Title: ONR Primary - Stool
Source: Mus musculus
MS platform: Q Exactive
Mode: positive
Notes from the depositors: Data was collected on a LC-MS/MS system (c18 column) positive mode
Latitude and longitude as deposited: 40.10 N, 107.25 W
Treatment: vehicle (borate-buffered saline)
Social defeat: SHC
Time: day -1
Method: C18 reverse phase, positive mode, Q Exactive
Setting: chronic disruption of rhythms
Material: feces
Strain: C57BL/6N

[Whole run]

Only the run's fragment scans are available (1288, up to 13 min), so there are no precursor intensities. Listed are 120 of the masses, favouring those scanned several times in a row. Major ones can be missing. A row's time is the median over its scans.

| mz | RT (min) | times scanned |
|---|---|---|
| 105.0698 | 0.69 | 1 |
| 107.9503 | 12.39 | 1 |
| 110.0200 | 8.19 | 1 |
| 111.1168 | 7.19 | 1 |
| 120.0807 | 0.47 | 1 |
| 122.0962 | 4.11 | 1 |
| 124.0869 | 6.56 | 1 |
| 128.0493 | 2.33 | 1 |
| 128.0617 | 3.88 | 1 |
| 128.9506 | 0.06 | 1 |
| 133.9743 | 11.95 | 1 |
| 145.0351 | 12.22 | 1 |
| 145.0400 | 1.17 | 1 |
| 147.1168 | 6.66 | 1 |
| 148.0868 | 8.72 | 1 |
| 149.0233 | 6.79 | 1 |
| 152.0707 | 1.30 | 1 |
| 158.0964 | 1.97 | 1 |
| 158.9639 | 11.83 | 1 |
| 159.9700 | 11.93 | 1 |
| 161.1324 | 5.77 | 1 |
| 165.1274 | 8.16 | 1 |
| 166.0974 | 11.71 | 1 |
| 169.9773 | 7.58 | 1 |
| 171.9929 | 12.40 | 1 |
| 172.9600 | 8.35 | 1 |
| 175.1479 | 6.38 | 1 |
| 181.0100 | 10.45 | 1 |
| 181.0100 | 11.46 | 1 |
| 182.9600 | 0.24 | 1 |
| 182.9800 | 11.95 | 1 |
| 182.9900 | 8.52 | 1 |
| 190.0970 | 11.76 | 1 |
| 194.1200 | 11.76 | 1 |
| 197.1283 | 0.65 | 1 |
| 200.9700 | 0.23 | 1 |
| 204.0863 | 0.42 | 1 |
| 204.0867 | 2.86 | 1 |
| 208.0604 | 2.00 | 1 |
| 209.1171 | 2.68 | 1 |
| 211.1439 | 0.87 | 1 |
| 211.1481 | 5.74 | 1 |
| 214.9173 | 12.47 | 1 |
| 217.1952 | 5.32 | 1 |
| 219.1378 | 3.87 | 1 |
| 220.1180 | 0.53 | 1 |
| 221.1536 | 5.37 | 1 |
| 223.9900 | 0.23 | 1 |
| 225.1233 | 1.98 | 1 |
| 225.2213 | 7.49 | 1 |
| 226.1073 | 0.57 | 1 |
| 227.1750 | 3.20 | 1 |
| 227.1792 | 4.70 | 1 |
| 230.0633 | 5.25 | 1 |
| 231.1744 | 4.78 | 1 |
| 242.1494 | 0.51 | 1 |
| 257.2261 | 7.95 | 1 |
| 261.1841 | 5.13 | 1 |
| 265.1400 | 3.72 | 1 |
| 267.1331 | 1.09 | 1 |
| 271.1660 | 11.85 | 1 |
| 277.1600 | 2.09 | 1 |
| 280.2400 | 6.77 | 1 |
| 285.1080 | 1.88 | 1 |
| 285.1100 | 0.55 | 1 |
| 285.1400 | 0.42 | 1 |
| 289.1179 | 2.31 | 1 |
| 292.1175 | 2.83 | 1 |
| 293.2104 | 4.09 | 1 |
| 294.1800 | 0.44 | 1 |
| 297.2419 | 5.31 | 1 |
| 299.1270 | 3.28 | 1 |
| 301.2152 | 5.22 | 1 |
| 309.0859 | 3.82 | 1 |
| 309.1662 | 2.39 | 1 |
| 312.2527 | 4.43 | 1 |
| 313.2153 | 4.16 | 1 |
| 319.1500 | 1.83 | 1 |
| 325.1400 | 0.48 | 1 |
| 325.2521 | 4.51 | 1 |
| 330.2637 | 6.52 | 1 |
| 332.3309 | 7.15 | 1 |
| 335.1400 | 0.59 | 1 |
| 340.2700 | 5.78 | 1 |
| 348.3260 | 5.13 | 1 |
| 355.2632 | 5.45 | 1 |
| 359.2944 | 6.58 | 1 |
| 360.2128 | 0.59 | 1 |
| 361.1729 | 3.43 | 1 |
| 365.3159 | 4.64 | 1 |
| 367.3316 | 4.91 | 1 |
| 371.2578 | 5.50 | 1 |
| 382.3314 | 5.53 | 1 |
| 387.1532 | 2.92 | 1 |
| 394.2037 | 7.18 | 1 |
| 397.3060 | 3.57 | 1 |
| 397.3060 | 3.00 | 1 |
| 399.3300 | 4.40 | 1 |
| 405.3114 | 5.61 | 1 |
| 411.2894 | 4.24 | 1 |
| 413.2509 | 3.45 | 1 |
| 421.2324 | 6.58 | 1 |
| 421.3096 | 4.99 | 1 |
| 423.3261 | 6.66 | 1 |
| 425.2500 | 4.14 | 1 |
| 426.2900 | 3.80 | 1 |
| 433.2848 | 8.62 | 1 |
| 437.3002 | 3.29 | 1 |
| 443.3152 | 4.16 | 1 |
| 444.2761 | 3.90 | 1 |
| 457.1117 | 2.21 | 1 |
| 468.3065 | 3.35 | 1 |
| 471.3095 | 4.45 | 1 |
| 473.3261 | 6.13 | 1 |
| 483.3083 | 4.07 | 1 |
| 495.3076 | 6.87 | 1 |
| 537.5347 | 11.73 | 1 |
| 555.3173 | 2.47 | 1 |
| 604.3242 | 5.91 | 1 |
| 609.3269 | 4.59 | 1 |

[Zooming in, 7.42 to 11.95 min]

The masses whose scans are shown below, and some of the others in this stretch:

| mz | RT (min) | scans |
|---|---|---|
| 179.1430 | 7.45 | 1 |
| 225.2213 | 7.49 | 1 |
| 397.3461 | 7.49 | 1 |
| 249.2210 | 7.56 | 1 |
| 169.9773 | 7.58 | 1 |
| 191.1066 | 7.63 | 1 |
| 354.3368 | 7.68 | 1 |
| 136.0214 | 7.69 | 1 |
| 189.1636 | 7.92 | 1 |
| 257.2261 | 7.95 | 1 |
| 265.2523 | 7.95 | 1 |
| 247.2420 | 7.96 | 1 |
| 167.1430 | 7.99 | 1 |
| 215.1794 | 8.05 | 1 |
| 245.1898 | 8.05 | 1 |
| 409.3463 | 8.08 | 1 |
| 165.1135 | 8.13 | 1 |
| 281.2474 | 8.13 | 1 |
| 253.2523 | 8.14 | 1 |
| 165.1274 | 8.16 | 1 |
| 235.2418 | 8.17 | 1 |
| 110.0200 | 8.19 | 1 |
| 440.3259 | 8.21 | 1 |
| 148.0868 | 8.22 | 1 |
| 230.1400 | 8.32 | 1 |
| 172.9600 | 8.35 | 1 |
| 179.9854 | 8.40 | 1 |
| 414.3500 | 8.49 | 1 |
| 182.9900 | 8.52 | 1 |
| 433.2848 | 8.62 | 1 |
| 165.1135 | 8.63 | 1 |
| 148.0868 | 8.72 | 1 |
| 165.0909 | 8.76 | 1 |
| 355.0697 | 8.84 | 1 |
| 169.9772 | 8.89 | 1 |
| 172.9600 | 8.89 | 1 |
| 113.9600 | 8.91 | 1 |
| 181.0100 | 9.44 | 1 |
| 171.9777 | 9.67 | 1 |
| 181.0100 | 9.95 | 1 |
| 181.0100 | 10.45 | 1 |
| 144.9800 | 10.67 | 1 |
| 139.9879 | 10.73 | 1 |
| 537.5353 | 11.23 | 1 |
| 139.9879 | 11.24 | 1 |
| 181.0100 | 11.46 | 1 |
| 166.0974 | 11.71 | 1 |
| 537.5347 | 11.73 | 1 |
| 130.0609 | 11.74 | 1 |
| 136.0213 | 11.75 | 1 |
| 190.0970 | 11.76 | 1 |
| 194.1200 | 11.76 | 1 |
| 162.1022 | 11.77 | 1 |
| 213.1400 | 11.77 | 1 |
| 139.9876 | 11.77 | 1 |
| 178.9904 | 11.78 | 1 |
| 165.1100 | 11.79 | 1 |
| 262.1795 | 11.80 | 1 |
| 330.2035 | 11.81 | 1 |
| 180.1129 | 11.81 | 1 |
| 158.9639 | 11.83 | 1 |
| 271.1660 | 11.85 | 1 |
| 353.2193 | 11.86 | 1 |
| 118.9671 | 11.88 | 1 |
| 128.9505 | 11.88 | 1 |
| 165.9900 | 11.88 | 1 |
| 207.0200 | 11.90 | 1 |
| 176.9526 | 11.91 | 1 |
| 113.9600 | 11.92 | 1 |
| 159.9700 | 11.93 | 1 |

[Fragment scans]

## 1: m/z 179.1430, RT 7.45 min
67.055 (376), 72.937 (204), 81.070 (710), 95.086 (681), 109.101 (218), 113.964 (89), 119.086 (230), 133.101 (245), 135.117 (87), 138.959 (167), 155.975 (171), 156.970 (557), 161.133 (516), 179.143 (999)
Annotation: Composition C12H19O+; not identified further.
Fragment ions: 67.055 C5H7+ (C7H12O lost); 81.070 C6H9+ (C6H10O lost); 95.086 C7H11+ (C5H8O lost); 109.101 C8H13+ (C4H6O lost); 119.086 C9H11+ (C3H8O lost); 133.101 C10H13+ (C2H6O lost); 135.117 C10H15+ (C2H4O lost); 161.133 C12H17+ (H2O lost); 179.143 C12H19O+ (precursor)

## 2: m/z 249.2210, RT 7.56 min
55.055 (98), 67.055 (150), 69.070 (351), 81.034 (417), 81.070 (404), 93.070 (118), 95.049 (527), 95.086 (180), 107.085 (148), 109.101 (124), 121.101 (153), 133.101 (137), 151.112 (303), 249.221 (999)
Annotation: Composition C17H29O+; not identified further.
Fragment ions: 55.055 C4H7+ (C13H22O lost); 67.055 C5H7+ (C12H22O lost); 69.070 C5H9+ (C12H20O lost); 81.034 C5H5O+ (C12H24 lost); 81.070 C6H9+ (C11H20O lost); 93.070 C7H9+ (C10H20O lost); 95.049 C6H7O+ (C11H22 lost); 95.086 C7H11+ (C10H18O lost); 107.085 C8H11+ (C9H18O lost); 109.101 C8H13+ (C9H16O lost); 121.101 C9H13+ (C8H16O lost); 133.101 C10H13+ (C7H16O lost); 151.112 C10H15O+ (C7H14 lost); 249.221 C17H29O+ (precursor)

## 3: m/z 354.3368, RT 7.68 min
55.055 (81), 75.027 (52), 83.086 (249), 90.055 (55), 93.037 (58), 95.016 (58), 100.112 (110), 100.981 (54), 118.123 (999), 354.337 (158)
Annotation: Ranked ion formulas (unconfirmed): C22H44NO2+, score 0.75. Top candidate: [M+H]+ of C22H43NO2. If C22H44NO2+: fragment formulas: 118.123 C6H16NO+, 100.112 C6H14N+, 90.055 C3H8NO2+, 83.086 C6H11+, 55.055 C4H7+.

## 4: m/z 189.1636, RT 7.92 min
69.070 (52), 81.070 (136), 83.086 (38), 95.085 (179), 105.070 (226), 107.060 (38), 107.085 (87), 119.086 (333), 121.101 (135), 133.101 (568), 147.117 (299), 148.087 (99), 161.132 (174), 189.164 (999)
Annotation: Composition C14H21+; not identified further.
Fragment ions: 69.070 C5H9+ (C9H12 lost); 81.070 C6H9+ (C8H12 lost); 83.086 C6H11+ (C8H10 lost); 95.085 C7H11+ (C7H10 lost); 105.070 C8H9+ (C6H12 lost); 107.085 C8H11+ (C6H10 lost); 119.086 C9H11+ (C5H10 lost); 121.101 C9H13+ (C5H8 lost); 133.101 C10H13+ (C4H8 lost); 147.117 C11H15+ (C3H6 lost); 161.132 C12H17+ (C2H4 lost); 189.164 C14H21+ (precursor)

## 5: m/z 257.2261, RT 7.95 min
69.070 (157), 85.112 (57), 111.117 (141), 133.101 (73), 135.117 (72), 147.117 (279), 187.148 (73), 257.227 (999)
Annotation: Composition C19H29+; not identified further.
Fragment ions: 69.070 C5H9+ (C14H20 lost); 111.117 C8H15+ (C11H14 lost); 133.101 C10H13+ (C9H16 lost); 135.117 C10H15+ (C9H14 lost); 147.117 C11H15+ (C8H14 lost); 187.148 C14H19+ (C5H10 lost); 257.227 C19H29+ (precursor)

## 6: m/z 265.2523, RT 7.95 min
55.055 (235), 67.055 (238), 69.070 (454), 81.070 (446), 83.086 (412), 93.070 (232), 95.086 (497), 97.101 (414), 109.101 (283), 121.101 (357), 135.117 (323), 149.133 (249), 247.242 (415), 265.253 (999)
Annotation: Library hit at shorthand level: FA 18:1 | C18H34O2 | [M+H-H2O]+. Double-bond position and branching are not determined.
Fragment ions: 55.055 C4H7+; 67.055 C5H7+ (C13H26O lost); 69.070 C5H9+ (C13H24O lost); 81.070 C6H9+ (C12H24O lost); 83.086 C6H11+ (C12H22O lost); 93.070 C7H9+ (C11H24O lost); 95.086 C7H11+ (C11H22O lost); 97.101 C7H13+ (C11H20O lost); 109.101 C8H13+ (C10H20O lost); 121.101 C9H13+ (C9H20O lost); 135.117 C10H15+ (C8H18O lost); 149.133 C11H17+ (C7H16O lost); 247.242 C18H31+ (H2O lost); 265.253 C18H33O+ (precursor)

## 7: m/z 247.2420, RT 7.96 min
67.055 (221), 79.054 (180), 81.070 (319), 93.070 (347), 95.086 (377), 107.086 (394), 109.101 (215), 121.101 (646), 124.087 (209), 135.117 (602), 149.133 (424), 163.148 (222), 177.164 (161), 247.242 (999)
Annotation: Elutes with scan 6, and the two masses fit one molecule, C18H34O2, as [M+H-H2O]+ there and [M+H-2H2O]+ here. So this ion is probably C18H31+.
Fragment ions: 67.055 C5H7+ (C13H24 lost); 79.054 C6H7+ (C12H24 lost); 81.070 C6H9+ (C12H22 lost); 93.070 C7H9+ (C11H22 lost); 95.086 C7H11+ (C11H20 lost); 107.086 C8H11+ (C10H20 lost); 109.101 C8H13+ (C10H18 lost); 121.101 C9H13+ (C9H18 lost); 135.117 C10H15+ (C8H16 lost); 149.133 C11H17+ (C7H14 lost); 163.148 C12H19+ (C6H12 lost); 177.164 C13H21+ (C5H10 lost); 247.242 C18H31+ (precursor)

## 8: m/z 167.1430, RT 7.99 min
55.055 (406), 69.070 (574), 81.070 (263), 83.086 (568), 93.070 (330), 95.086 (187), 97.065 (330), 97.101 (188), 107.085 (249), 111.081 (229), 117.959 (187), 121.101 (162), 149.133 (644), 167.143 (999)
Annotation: Composition C11H19O+; not identified further.
Fragment ions: 55.055 C4H7+ (C7H12O lost); 69.070 C5H9+ (C6H10O lost); 81.070 C6H9+ (C5H10O lost); 83.086 C6H11+ (C5H8O lost); 93.070 C7H9+ (C4H10O lost); 95.086 C7H11+ (C4H8O lost); 97.065 C6H9O+ (C5H10 lost); 97.101 C7H13+ (C4H6O lost); 107.085 C8H11+ (C3H8O lost); 111.081 C7H11O+ (C4H8 lost); 121.101 C9H13+ (C2H6O lost); 149.133 C11H17+ (H2O lost); 167.143 C11H19O+ (precursor)

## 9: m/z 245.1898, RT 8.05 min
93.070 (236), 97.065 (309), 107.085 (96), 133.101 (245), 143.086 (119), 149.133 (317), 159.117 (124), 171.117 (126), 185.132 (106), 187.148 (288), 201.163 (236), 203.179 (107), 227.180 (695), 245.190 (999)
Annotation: Composition C17H25O+; not identified further.
Fragment ions: 93.070 C7H9+ (C10H16O lost); 97.065 C6H9O+ (C11H16 lost); 107.085 C8H11+ (C9H14O lost); 133.101 C10H13+ (C7H12O lost); 143.086 C11H11+ (C6H14O lost); 149.133 C11H17+ (C6H8O lost); 159.117 C12H15+ (C5H10O lost); 171.117 C13H15+ (C4H10O lost); 185.132 C14H17+ (C3H8O lost); 187.148 C14H19+ (C3H6O lost); 201.163 C15H21+ (C2H4O lost); 203.179 C15H23+ (C2H2O lost); 227.180 C17H23+ (H2O lost); 245.190 C17H25O+ (precursor)

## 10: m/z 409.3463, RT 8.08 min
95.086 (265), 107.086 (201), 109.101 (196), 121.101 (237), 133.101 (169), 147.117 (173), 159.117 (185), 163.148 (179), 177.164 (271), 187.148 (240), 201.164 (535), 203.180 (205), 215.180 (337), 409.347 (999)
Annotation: Composition C29H45O+; not identified further.
Fragment ions: 95.086 C7H11+; 107.086 C8H11+; 109.101 C8H13+; 121.101 C9H13+; 133.101 C10H13+; 147.117 C11H15+; 159.117 C12H15+; 163.148 C12H19+; 177.164 C13H21+; 187.148 C14H19+; 201.164 C15H21+; 203.180 C15H23+; 215.180 C16H23+ (C13H22O lost); 409.347 C29H45O+ (precursor)

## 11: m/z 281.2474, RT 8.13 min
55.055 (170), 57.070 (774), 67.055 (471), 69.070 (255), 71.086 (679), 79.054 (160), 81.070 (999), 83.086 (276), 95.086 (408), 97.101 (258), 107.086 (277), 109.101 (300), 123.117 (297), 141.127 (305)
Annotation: Composition C18H33O2+; not identified further. Likely class: Fatty Acyls.
Fragment ions: 55.055 C4H7+; 57.070 C4H9+; 67.055 C5H7+; 69.070 C5H9+; 71.086 C5H11+; 79.054 C6H7+; 81.070 C6H9+; 83.086 C6H11+ (C12H22O2 lost); 95.086 C7H11+ (C11H22O2 lost); 97.101 C7H13+ (C11H20O2 lost); 107.086 C8H11+ (C10H22O2 lost); 109.101 C8H13+ (C10H20O2 lost); 123.117 C9H15+ (C9H18O2 lost); 141.127 C9H17O+ (C9H16O lost)

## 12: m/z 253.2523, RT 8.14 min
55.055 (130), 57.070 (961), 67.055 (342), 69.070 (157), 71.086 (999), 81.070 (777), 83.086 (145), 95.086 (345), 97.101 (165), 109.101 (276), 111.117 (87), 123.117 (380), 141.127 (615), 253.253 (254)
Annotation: Composition C17H33O+; not identified further. Likely class: Fatty Acyls.
Fragment ions: 55.055 C4H7+ (C13H26O lost); 57.070 C4H9+ (C13H24O lost); 67.055 C5H7+ (C12H26O lost); 69.070 C5H9+ (C12H24O lost); 71.086 C5H11+ (C12H22O lost); 81.070 C6H9+ (C11H24O lost); 83.086 C6H11+ (C11H22O lost); 95.086 C7H11+ (C10H22O lost); 97.101 C7H13+ (C10H20O lost); 109.101 C8H13+ (C9H20O lost); 111.117 C8H15+ (C9H18O lost); 123.117 C9H15+ (C8H18O lost); 141.127 C9H17O+ (C8H16 lost); 253.253 C17H33O+ (precursor)

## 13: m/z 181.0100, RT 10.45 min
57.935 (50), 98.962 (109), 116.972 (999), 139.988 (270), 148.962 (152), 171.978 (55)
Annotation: Likely inorganic or metal-containing ion.

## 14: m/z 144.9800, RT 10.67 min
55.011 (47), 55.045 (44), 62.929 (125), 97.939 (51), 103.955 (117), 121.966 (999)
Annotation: Likely inorganic or metal-containing ion. This scan alone may not settle the call.

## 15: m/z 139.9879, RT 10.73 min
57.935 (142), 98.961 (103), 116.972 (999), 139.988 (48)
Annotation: Likely inorganic or metal-containing ion.

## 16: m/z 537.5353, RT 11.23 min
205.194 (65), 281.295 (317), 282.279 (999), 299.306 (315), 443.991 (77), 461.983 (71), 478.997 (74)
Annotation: [M+H]+ of C34H68N2O2; probably N-[2-(hexadecanoylamino)ethyl]hexadecanamide, CCCCCCCCCCCCCCCC(=O)NCCNC(=O)CCCCCCCCCCCCCCC or a near isomer.
Fragment ions: 205.194 C15H25+; 281.295 C18H37N2+; 282.279 C18H36NO+; 299.306 C18H39N2O+

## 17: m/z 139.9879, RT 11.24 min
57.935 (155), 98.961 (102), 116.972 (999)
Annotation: Likely inorganic or metal-containing ion.

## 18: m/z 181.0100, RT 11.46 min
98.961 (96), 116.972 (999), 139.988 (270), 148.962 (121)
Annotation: Likely inorganic or metal-containing ion.

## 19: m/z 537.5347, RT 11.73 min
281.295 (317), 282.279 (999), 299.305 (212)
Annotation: [M+H]+ of C34H68N2O2; probably N-[2-(hexadecanoylamino)ethyl]hexadecanamide, CCCCCCCCCCCCCCCC(=O)NCCNC(=O)CCCCCCCCCCCCCCC or a near isomer. Likely class: Fatty Acyls.
Fragment ions: 281.295 C18H37N2+; 282.279 C18H36NO+

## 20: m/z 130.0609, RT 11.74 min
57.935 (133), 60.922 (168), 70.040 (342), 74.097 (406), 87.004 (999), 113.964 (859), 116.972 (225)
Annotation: Losses from the precursor: C2H4O2 to 70.040. By mass alone: 70.040 C2H4N3+.

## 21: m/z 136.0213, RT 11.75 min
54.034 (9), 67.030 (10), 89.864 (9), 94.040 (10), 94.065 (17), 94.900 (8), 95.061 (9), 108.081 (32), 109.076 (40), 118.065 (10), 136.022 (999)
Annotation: Best ion formula, uncertain: C7H6NS+. This scan alone may not settle the call.

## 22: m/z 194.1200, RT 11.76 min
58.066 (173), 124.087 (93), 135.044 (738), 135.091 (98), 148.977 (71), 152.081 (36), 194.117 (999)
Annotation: C11H16NO2+; most likely C11H15NO2 as [M+H]+. No structure assigned.
Fragment ions: 58.066 C3H8N+ (C8H8O2 lost); 135.044 C8H7O2+ (C3H9N lost); 194.117 C11H16NO2+ (precursor)

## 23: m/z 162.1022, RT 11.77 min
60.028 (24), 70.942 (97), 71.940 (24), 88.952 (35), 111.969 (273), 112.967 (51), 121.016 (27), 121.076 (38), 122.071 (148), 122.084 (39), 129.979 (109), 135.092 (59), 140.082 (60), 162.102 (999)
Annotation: Composition C9H12N3+; not identified further. This scan alone may not settle the call.

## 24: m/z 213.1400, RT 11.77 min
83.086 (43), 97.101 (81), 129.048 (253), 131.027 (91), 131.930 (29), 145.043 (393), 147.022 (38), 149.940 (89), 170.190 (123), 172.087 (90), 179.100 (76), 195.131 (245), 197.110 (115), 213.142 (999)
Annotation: By mass alone: 97.101 C7H13+, 83.086 C6H11+.

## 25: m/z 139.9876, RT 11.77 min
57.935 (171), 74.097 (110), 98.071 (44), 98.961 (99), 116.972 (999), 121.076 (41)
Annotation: Likely nickel adduct ion: NiC4H6N2+.

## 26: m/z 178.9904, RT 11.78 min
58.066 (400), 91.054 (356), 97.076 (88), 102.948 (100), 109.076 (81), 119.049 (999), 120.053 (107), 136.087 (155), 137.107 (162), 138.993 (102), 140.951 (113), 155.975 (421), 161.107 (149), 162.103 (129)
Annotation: Likely inorganic or metal-containing ion. This scan alone may not settle the call.

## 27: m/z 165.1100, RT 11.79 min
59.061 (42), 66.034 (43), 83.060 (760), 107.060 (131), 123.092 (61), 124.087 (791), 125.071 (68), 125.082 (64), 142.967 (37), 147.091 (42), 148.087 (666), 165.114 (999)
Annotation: The ion at 83.060 would be the monomer if this is a proton-bound dimer. By mass alone: 83.060 C4H7N2+, 59.061 C2H7N2+.

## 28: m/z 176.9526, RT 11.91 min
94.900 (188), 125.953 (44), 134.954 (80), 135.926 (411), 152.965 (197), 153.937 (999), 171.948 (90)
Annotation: Likely inorganic or metal-containing ion.

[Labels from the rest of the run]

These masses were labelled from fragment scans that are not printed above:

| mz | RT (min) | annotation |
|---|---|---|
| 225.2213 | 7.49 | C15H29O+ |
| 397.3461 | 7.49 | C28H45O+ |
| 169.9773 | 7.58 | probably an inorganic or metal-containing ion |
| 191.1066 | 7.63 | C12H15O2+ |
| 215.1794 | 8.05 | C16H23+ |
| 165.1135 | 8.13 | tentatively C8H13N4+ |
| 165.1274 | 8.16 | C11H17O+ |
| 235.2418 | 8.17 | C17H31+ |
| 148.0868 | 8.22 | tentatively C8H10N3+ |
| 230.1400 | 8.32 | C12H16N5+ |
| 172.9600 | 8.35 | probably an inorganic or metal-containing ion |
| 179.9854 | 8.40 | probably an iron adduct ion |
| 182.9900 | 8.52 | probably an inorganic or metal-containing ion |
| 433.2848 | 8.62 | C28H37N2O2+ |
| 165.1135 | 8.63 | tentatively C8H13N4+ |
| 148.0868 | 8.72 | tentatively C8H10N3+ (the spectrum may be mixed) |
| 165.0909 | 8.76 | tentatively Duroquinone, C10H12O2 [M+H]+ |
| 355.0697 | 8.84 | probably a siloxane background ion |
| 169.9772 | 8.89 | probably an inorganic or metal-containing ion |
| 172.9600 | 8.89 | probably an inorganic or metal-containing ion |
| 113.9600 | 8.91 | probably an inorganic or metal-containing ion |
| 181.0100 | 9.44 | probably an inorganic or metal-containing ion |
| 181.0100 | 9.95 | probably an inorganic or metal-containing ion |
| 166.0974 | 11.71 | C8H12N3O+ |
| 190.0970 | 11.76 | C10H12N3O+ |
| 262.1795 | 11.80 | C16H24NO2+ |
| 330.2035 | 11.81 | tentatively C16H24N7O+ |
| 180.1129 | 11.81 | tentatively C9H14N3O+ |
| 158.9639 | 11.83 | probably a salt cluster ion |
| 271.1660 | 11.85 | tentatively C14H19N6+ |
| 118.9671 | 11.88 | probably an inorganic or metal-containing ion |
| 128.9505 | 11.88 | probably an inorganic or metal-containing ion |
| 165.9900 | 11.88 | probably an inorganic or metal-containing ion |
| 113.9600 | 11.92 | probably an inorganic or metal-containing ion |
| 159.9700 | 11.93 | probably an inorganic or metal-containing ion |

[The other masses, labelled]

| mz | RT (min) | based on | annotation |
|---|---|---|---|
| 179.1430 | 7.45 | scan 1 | C12H19O+ |
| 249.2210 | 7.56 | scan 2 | C17H29O+ |
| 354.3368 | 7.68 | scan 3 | not assigned |
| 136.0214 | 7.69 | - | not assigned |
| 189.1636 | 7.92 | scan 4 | C14H21+ |
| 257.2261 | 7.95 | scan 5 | C19H29+ |
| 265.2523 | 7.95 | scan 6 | putatively FA 18:1, C18H34O2 [M+H-H2O]+ |
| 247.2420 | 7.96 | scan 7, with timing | probably [M+H-2H2O]+ of the molecule that gives 265.2523 (putatively FA 18:1) |
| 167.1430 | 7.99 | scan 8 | C11H19O+ |
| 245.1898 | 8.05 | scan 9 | C17H25O+ |
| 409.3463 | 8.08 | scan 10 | C29H45O+ |
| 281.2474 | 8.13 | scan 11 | C18H33O2+ |
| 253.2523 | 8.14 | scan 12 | C17H33O+ |
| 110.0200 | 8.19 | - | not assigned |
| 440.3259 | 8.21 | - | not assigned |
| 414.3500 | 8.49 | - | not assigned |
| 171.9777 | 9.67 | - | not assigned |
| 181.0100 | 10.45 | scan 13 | probably an inorganic or metal-containing ion |
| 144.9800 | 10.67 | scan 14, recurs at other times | probably an inorganic or metal-containing ion (perhaps background, or a peak's tail) |
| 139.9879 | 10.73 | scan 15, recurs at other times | probably an inorganic or metal-containing ion (perhaps background, or a peak's tail) |
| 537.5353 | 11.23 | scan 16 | likely N-[2-(hexadecanoylamino)ethyl]hexadecanamide or an isomer, C34H68N2O2 [M+H]+, usually a lab contaminant |
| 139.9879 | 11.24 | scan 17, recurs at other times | probably an inorganic or metal-containing ion (perhaps background, or a peak's tail) |
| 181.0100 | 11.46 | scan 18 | probably an inorganic or metal-containing ion |
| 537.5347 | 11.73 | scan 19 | likely N-[2-(hexadecanoylamino)ethyl]hexadecanamide or an isomer, C34H68N2O2 [M+H]+, usually a lab contaminant |
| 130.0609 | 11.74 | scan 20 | not assigned |
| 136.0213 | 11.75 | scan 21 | tentatively C7H6NS+ |
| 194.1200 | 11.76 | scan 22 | probably C11H15NO2 [M+H]+ |
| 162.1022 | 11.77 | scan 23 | probably C9H12N3+ |
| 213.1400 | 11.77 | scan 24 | not assigned |
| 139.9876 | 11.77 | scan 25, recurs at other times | probably a nickel adduct ion (perhaps background, or a peak's tail) |
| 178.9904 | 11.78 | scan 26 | probably an inorganic or metal-containing ion |
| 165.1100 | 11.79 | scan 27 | not assigned |
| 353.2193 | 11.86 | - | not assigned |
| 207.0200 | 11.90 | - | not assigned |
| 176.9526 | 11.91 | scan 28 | probably an inorganic or metal-containing ion |

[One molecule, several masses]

- At 7.95 min, 2 masses probably come from one molecule, putatively FA 18:1 (C18H34O2): 265.2523 [M+H-H2O]+ and 247.2420 [M+H-2H2O]+.